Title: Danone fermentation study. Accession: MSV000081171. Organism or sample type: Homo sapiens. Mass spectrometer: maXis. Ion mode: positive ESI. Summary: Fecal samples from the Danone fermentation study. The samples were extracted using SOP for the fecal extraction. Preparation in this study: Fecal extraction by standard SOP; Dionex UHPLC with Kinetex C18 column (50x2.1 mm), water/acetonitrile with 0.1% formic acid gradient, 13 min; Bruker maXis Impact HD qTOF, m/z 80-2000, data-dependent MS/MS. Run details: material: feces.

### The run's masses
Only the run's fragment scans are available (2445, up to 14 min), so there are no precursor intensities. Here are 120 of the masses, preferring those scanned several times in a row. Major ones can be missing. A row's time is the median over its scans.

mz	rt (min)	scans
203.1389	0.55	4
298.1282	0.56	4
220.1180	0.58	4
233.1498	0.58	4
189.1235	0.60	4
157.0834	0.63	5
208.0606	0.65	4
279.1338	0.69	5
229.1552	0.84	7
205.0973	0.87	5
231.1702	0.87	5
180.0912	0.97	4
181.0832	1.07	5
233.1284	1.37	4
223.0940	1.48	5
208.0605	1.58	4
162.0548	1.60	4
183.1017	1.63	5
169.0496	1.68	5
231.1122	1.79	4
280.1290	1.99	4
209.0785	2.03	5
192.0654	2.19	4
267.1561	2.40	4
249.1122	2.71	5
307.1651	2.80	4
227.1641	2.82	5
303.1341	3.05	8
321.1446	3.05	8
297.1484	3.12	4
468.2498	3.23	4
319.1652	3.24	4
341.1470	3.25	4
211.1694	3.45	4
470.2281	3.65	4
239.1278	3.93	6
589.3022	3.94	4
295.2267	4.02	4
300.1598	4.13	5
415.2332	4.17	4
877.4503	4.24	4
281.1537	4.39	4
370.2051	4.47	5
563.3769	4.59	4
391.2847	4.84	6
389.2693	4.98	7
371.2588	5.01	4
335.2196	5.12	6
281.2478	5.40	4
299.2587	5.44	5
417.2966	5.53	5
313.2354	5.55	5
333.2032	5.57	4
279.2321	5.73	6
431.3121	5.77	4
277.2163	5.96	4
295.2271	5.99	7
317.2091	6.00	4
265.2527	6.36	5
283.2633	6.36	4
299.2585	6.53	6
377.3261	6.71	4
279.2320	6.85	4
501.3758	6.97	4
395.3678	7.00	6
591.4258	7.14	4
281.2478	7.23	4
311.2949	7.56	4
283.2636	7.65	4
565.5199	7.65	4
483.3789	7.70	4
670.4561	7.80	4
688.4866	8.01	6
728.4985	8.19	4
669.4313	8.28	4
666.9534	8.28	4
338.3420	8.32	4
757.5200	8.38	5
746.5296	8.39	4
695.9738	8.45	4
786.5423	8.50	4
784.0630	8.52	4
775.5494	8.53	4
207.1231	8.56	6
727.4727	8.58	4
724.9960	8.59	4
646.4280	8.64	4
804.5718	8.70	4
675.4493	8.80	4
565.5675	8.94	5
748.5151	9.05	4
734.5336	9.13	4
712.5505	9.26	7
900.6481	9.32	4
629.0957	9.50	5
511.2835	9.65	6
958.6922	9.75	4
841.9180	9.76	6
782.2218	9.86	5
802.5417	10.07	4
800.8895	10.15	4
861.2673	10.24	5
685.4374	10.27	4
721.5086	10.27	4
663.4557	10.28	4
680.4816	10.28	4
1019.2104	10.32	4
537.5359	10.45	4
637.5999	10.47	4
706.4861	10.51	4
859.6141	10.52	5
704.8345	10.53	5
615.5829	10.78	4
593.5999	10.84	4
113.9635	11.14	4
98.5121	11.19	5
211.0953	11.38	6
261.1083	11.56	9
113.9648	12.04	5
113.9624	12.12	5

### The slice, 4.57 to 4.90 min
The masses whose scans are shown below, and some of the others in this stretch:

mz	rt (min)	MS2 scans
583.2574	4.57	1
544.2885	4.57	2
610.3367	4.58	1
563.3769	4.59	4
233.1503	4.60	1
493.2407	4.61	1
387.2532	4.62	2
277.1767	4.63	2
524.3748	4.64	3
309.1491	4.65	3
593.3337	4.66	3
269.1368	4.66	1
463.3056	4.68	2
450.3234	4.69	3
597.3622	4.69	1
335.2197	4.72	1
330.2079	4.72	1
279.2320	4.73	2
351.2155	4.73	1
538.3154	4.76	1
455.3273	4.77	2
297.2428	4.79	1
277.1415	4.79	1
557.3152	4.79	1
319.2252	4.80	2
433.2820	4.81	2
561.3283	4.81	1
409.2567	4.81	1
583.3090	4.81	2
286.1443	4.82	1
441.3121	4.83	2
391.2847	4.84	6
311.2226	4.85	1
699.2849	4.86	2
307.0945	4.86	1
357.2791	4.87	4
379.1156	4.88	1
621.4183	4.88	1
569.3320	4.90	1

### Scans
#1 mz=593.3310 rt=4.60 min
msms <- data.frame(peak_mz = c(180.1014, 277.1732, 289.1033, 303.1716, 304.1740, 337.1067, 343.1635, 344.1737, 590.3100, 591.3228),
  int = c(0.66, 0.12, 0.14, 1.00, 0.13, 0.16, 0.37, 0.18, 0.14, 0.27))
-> Tentative composition C33H45N4O6+. Likely class: Tetrapyrroles and derivatives.
Annotated peaks:
- 344.1737 C19H24N2O4+•
- 337.1067 C20H17O5+
- 303.1716 C17H23N2O3+
- 180.1014 C10H14NO2+
Chance of each structure for C33H44N4O6 [M+H]+:
- 0.47 Urobilinogen, CCC1=C(C)C(Cc2[nH]c(Cc3[nH]c(CC4NC(=O)C(C)=C4CC)c(C)c3CCC(=O)O)c(CCC(=O)O)c2C)NC1=O
- 0.53 other

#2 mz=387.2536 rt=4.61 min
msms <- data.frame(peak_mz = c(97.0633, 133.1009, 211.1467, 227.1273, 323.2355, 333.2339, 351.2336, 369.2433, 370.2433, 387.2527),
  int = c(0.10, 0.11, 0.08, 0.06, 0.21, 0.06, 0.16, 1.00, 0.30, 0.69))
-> Ion C24H35O4+, likely [M+H]+ of C24H34O4; structure open. A better scan would help confirm this.
Annotated peaks:
- 387.2527 C24H35O4+ precursor
- 369.2433 C24H33O3+
- 351.2336 C24H31O2+
- 323.2355 C23H31O+
- 227.1273 C12H19O4+
- 133.1009 C10H13+
Chance of each structure:
- 0.09 3,12-Dioxochol-4-en-24-oic Acid, CC(CCC(=O)O)C1CCC2C3CCC4=CC(=O)CCC4(C)C3CC(=O)C12C as [M+H]+
- 0.04 1,7-Dioxo-5beta-chol-2-en-24-oic acid, CC(CCC(=O)O)C1CCC2C3C(=O)CC4CC=CC(=O)C4(C)C3CCC12C as [M+H]+
- 0.04 7,12-Dioxochol-5-en-24-oic Acid, CC(CCC(=O)O)C1CCC2C3C(=O)C=C4CCCCC4(C)C3CC(=O)C12C as [M+H]+
- 0.03 CC(CCC(=O)O)C1CCC2C3C(O)CC4CC(O)CCC4(C)C3C(=O)C(O)C12C as [M+H-2H2O]+
- 0.80 other

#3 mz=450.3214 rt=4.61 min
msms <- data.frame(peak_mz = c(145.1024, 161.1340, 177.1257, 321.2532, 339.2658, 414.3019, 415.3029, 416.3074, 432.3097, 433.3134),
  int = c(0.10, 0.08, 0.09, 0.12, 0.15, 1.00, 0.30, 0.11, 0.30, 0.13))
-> Ion C26H44NO5+, likely [M+H]+ of C26H43NO5; structure open. Likely class: Steroids and steroid derivatives.
Annotated peaks:
- 432.3097 C26H42NO4+
- 414.3019 C26H40NO3+

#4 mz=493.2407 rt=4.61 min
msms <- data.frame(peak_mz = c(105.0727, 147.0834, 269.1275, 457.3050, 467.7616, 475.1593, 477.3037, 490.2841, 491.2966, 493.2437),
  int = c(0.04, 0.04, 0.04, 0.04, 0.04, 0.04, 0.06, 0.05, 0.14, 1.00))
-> Tentative composition C24H38NaO9+. Another ion of the same compound would help confirm this.

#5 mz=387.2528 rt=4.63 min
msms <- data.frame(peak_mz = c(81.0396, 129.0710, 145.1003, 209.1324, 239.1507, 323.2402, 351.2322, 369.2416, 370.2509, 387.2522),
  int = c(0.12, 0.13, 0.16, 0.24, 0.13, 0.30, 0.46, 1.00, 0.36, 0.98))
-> Ion C24H35O4+, likely [M+H]+ of C24H34O4; structure open.
Annotated peaks:
- 387.2522 C24H35O4+ precursor
- 370.2509 C24H34O3+•
- 369.2416 C24H33O3+
- 351.2322 C24H31O2+
- 209.1324 C16H17+
- 145.1003 C11H13+
Chance of each structure for C24H34O4 [M+H]+:
- 0.05 3alpha-Hydroxy-12-oxo-5beta-chola-7,9(11)-dien-24-oic Acid, CC(CCC(=O)O)C1CCC2C3=CCC4CC(O)CCC4(C)C3=CC(=O)C21C
- 0.04 7,12-Dioxochol-5-en-24-oic Acid, CC(CCC(=O)O)C1CCC2C3C(=O)C=C4CCCCC4(C)C3CC(=O)C12C
- 0.03 3,12-Dioxochol-4-en-24-oic Acid, CC(CCC(=O)O)C1CCC2C3CCC4=CC(=O)CCC4(C)C3CC(=O)C12C
- 0.88 other

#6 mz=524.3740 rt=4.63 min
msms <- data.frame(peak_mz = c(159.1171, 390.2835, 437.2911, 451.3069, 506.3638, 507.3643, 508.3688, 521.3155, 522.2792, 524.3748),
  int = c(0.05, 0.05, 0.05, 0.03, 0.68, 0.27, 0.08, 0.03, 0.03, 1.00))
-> Tentative composition C33H50NO4+. A better scan would help confirm this.
Annotated peaks:
- 524.3748 C33H50NO4+ precursor
- 506.3638 C33H48NO3+
- 159.1171 C12H15+

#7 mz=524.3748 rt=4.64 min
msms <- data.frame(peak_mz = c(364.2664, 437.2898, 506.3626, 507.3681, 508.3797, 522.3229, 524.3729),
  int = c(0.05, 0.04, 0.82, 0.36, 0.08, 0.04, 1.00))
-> Tentative composition C33H50NO4+. A better scan would help confirm this.
Annotated peaks:
- 524.3729 C33H50NO4+ precursor
- 506.3626 C33H48NO3+

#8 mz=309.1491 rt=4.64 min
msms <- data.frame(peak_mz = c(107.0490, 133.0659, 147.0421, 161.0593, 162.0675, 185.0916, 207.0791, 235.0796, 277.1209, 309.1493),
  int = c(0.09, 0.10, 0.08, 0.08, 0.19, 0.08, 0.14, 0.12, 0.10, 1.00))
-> Ion formula C20H21O3+; adduct and structure open. A better scan would help confirm this.

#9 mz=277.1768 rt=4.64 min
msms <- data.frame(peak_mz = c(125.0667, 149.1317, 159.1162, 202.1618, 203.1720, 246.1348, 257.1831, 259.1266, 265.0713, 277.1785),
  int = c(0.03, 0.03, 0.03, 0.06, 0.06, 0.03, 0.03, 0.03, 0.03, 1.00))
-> Tentative composition C15H26NaO3+. A better scan would help confirm this.

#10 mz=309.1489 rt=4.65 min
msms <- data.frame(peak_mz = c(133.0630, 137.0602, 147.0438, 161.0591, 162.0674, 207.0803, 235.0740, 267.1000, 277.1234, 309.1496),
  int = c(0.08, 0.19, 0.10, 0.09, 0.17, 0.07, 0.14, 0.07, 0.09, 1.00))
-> Ion formula C20H21O3+; adduct and structure open. A better scan would help confirm this.

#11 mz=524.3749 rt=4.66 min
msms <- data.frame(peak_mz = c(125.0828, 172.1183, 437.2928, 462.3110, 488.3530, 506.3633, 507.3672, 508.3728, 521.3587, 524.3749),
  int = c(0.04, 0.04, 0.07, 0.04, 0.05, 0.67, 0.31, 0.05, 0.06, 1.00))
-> Tentative composition C33H50NO4+. A better scan would help confirm this.
Annotated peaks:
- 524.3749 C33H50NO4+ precursor
- 506.3633 C33H48NO3+
- 488.3530 C33H46NO2+
- 437.2928 C28H39NO3+•

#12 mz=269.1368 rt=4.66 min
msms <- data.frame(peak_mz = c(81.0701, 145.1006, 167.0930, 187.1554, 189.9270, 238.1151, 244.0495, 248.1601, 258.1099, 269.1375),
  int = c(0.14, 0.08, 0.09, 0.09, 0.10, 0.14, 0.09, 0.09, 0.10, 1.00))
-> Tentative composition C12H22NaO5+. Another ion of the same compound would help confirm this.

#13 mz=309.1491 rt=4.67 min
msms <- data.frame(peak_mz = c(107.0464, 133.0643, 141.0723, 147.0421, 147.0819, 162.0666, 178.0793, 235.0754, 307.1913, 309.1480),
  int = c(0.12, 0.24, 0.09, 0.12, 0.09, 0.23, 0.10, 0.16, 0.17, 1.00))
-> Tentative composition C20H21O3+.

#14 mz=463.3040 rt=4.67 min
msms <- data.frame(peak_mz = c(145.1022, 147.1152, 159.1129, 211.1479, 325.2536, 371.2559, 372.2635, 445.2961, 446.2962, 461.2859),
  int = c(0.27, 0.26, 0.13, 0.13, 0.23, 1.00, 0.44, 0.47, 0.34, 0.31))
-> Ion formula C27H43O6+; adduct and structure open. A better scan would help confirm this.

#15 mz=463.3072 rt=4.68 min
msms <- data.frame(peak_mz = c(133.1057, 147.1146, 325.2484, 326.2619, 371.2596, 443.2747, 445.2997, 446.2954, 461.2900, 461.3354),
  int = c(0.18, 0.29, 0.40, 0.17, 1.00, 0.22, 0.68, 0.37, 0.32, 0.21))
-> Ion formula C27H43O6+; adduct and structure open. A better scan would help confirm this.

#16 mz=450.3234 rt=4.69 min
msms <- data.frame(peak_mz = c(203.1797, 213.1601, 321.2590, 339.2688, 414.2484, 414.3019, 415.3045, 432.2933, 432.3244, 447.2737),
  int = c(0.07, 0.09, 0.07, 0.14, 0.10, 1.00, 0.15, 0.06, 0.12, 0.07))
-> [M+H]+ of C26H43NO5; probably glycodeoxycholic acid, CC(CCC(=O)NCC(=O)O)C1CCC2C3CCC4CC(O)CCC4(C)C3CC(O)C12C or a near isomer. Likely class: Steroids and steroid derivatives.
Annotated peaks:
- 414.3019 C26H40NO3+
- 339.2688 C24H35O+
- 321.2590 C24H33+
- 203.1797 C15H23+
Chance of each structure for C26H43NO5 [M+H]+:
- 0.35 glycodeoxycholic acid, CC(CCC(=O)NCC(=O)O)C1CCC2C3CCC4CC(O)CCC4(C)C3CC(O)C12C
- 0.04 Glycohyodeoxycholic acid, CC(CCC(=O)NCC(=O)O)C1CCC2C3CC(O)C4CC(O)CCC4(C)C3CCC12C
- 0.61 other

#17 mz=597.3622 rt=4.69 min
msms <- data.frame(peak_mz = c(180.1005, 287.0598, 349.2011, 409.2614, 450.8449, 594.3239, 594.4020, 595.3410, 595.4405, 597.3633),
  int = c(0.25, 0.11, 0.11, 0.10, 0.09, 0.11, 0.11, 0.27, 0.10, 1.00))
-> Tentative composition C33H49N4O6+. A better scan would help confirm this.

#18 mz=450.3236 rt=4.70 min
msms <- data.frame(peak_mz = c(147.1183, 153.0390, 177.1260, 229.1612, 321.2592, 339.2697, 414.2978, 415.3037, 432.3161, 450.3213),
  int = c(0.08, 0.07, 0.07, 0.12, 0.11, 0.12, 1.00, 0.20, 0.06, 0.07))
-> Tentative composition C26H44NO5+.

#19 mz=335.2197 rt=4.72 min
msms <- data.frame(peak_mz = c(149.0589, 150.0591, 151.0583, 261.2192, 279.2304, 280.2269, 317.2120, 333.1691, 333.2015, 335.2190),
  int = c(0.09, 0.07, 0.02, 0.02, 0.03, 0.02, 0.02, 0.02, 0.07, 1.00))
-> Tentative composition C18H32NaO4+.

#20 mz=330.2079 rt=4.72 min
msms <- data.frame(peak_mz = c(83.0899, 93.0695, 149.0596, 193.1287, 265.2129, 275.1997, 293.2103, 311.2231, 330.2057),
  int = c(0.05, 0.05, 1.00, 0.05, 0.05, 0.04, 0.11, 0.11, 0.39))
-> Ion formula C20H28NO3+; adduct and structure open. A better scan would help confirm this.
Annotated peaks:
- 330.2057 C20H28NO3+ precursor
- 275.1997 C18H27O2+
- 149.0596 C9H9O2+
- 93.0695 C7H9+

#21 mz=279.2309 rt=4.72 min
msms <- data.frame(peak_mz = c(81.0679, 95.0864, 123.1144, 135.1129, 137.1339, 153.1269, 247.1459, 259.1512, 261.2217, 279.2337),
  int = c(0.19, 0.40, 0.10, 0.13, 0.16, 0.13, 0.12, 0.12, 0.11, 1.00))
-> Tentative composition C18H31O2+.

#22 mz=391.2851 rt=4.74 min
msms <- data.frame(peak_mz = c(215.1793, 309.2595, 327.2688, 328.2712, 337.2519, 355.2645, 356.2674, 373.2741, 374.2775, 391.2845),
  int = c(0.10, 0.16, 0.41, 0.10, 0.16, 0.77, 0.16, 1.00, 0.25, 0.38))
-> [M+H]+ of C24H38O4; best candidate, uncertain: 12-Ketolithocholic acid, CC(CCC(=O)O)C1CCC2C3CCC4CC(O)CCC4(C)C3CC(=O)C12C. Likely class: Steroids and steroid derivatives.
Annotated peaks:
- 391.2845 C24H39O4+ precursor
- 373.2741 C24H37O3+
- 355.2645 C24H35O2+
- 337.2519 C24H33O+
- 327.2688 C23H35O+
- 215.1793 C16H23+
Chance of each structure for C24H38O4 [M+H]+:
- 0.59 12-Ketolithocholic acid, CC(CCC(=O)O)C1CCC2C3CCC4CC(O)CCC4(C)C3CC(=O)C12C
- 0.07 CC(CCC(=O)O)C1CCC2C3CCC4CCCCC4(C)C3C(=O)C(O)C12C
- 0.04 3beta-Hydroxy-11-oxo-5beta-cholan-24-oic Acid, CC(CCC(=O)O)C1CCC2C3CCC4CC(O)CCC4(C)C3C(=O)CC12C
- 0.04 3a,7k-chenodeoxy-cholic-acid, CC(CCC(=O)O)C1CCC2C3C(=O)CC4CC(O)CCC4(C)C3CCC12C
- 0.04 7beta-Hydroxy-12-oxo-5beta-cholan-24-oic Acid, CC(CCC(=O)O)C1CCC2C3C(O)CC4CCCCC4(C)C3CC(=O)C12C
- 0.22 other

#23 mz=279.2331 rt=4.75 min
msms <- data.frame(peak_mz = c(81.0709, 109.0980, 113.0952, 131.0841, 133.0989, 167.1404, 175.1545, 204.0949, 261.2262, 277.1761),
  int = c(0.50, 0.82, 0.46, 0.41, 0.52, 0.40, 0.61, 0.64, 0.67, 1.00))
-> Unknown.

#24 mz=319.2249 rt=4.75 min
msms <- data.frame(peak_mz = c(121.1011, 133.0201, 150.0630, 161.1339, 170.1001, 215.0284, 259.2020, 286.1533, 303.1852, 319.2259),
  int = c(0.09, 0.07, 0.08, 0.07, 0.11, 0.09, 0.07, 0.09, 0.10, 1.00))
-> Tentative composition C20H31O3+. A better scan would help confirm this.

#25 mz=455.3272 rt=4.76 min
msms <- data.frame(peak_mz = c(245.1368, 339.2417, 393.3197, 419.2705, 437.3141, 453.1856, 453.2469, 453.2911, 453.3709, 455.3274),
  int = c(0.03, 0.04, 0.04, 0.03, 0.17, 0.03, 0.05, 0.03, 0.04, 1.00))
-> Tentative composition C28H43N2O3+. A better scan would help confirm this.

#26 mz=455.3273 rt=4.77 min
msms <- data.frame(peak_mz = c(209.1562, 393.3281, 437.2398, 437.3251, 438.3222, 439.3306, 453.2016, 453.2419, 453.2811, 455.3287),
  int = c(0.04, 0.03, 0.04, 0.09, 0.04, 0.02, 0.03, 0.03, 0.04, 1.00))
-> Tentative composition C28H43N2O3+. A better scan would help confirm this.

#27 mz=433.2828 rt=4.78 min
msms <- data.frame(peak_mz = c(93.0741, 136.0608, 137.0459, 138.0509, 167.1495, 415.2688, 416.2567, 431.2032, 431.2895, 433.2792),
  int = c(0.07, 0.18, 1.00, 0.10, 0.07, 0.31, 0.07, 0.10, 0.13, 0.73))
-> Ranked ion formulas (unconfirmed): C23H37N4O4+ 0.14.

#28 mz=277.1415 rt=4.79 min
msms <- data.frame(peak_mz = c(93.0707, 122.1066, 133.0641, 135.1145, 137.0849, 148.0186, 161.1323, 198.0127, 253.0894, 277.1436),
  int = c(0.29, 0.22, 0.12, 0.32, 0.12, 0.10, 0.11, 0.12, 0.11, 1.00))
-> Small ions: 161.1323 C12H17+, 93.0707 C7H9+.

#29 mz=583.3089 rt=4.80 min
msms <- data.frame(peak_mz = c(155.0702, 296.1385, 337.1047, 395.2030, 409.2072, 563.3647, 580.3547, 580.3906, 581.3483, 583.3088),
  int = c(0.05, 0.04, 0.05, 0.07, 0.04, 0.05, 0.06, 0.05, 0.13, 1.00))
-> Tentative composition C28H48NaO11+. Another ion of the same compound would help confirm this.

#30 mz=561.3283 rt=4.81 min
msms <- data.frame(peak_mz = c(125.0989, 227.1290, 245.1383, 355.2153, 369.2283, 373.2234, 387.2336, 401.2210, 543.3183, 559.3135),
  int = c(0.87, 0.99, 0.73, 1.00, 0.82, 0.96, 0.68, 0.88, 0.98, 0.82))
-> Mass differences fit H2O to 543.3183. Ranked ion formulas (unconfirmed): C29H45N4O7+ 0.23.

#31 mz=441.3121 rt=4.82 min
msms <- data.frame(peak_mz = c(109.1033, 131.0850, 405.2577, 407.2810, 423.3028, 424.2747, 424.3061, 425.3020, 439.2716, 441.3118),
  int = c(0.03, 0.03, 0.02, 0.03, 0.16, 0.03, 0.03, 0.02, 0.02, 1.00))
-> Tentative composition C27H41N2O3+.
Annotated peaks:
- 441.3118 C27H41N2O3+ precursor
- 423.3028 C27H39N2O2+
- 407.2810 C27H37NO2+•
- 131.0850 C10H11+

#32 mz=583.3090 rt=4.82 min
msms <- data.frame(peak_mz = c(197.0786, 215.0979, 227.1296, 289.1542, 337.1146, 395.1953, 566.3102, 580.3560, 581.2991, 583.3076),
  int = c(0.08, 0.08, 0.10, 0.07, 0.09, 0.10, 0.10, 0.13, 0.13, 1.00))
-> Tentative composition C28H48NaO11+. Another ion of the same compound would help confirm this.

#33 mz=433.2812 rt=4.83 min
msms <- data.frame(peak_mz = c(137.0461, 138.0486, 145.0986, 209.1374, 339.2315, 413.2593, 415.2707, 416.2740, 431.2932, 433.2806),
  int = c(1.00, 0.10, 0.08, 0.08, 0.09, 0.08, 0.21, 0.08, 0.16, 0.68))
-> Mass differences fit H2O to 415.2707. Ranked ion formulas (unconfirmed): C23H37N4O4+ 0.19.

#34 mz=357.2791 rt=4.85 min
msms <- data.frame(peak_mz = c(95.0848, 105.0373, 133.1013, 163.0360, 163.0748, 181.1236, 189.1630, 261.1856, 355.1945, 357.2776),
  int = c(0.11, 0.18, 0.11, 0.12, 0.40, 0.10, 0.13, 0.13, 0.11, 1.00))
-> Ion formula C24H37O2+; adduct and structure open.

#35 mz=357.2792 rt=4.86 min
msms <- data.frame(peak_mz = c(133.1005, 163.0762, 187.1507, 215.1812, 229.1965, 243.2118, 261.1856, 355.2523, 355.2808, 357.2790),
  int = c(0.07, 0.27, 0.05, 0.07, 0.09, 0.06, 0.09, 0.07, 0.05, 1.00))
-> Tentative composition C24H37O2+.

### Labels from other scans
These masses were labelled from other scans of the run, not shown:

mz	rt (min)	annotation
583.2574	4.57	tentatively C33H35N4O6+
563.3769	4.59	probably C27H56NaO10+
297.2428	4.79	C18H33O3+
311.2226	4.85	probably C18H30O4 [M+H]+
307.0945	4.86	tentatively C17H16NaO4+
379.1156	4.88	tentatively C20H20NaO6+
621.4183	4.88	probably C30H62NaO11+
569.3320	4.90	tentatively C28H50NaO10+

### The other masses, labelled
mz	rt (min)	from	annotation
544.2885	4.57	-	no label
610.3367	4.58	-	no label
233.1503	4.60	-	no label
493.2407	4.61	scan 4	tentatively C24H38NaO9+
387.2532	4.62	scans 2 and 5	probably C24H34O4 [M+H]+
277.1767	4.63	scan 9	tentatively C15H26NaO3+
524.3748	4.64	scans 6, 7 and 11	tentatively C33H50NO4+
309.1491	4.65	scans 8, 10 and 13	probably C20H21O3+
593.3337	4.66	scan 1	tentatively C33H45N4O6+
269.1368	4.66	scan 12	tentatively C12H22NaO5+
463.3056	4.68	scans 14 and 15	probably C27H43O6+
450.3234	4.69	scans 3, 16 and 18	likely glycodeoxycholic acid or an isomer, C26H43NO5 [M+H]+
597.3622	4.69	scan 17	tentatively C33H49N4O6+
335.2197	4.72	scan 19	tentatively C18H32NaO4+
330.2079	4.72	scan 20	probably C20H28NO3+
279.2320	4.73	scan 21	tentatively C18H31O2+
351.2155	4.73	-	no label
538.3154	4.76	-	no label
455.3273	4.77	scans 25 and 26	tentatively C28H43N2O3+
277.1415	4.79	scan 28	no label
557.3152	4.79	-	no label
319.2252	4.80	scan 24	tentatively C20H31O3+
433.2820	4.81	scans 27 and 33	no label
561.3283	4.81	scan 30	no label
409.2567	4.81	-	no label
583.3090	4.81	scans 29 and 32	tentatively C28H48NaO11+
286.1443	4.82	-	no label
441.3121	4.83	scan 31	tentatively C27H41N2O3+
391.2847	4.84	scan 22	tentatively 12-Ketolithocholic acid, C24H38O4 [M+H]+
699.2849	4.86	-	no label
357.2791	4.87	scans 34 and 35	probably C24H37O2+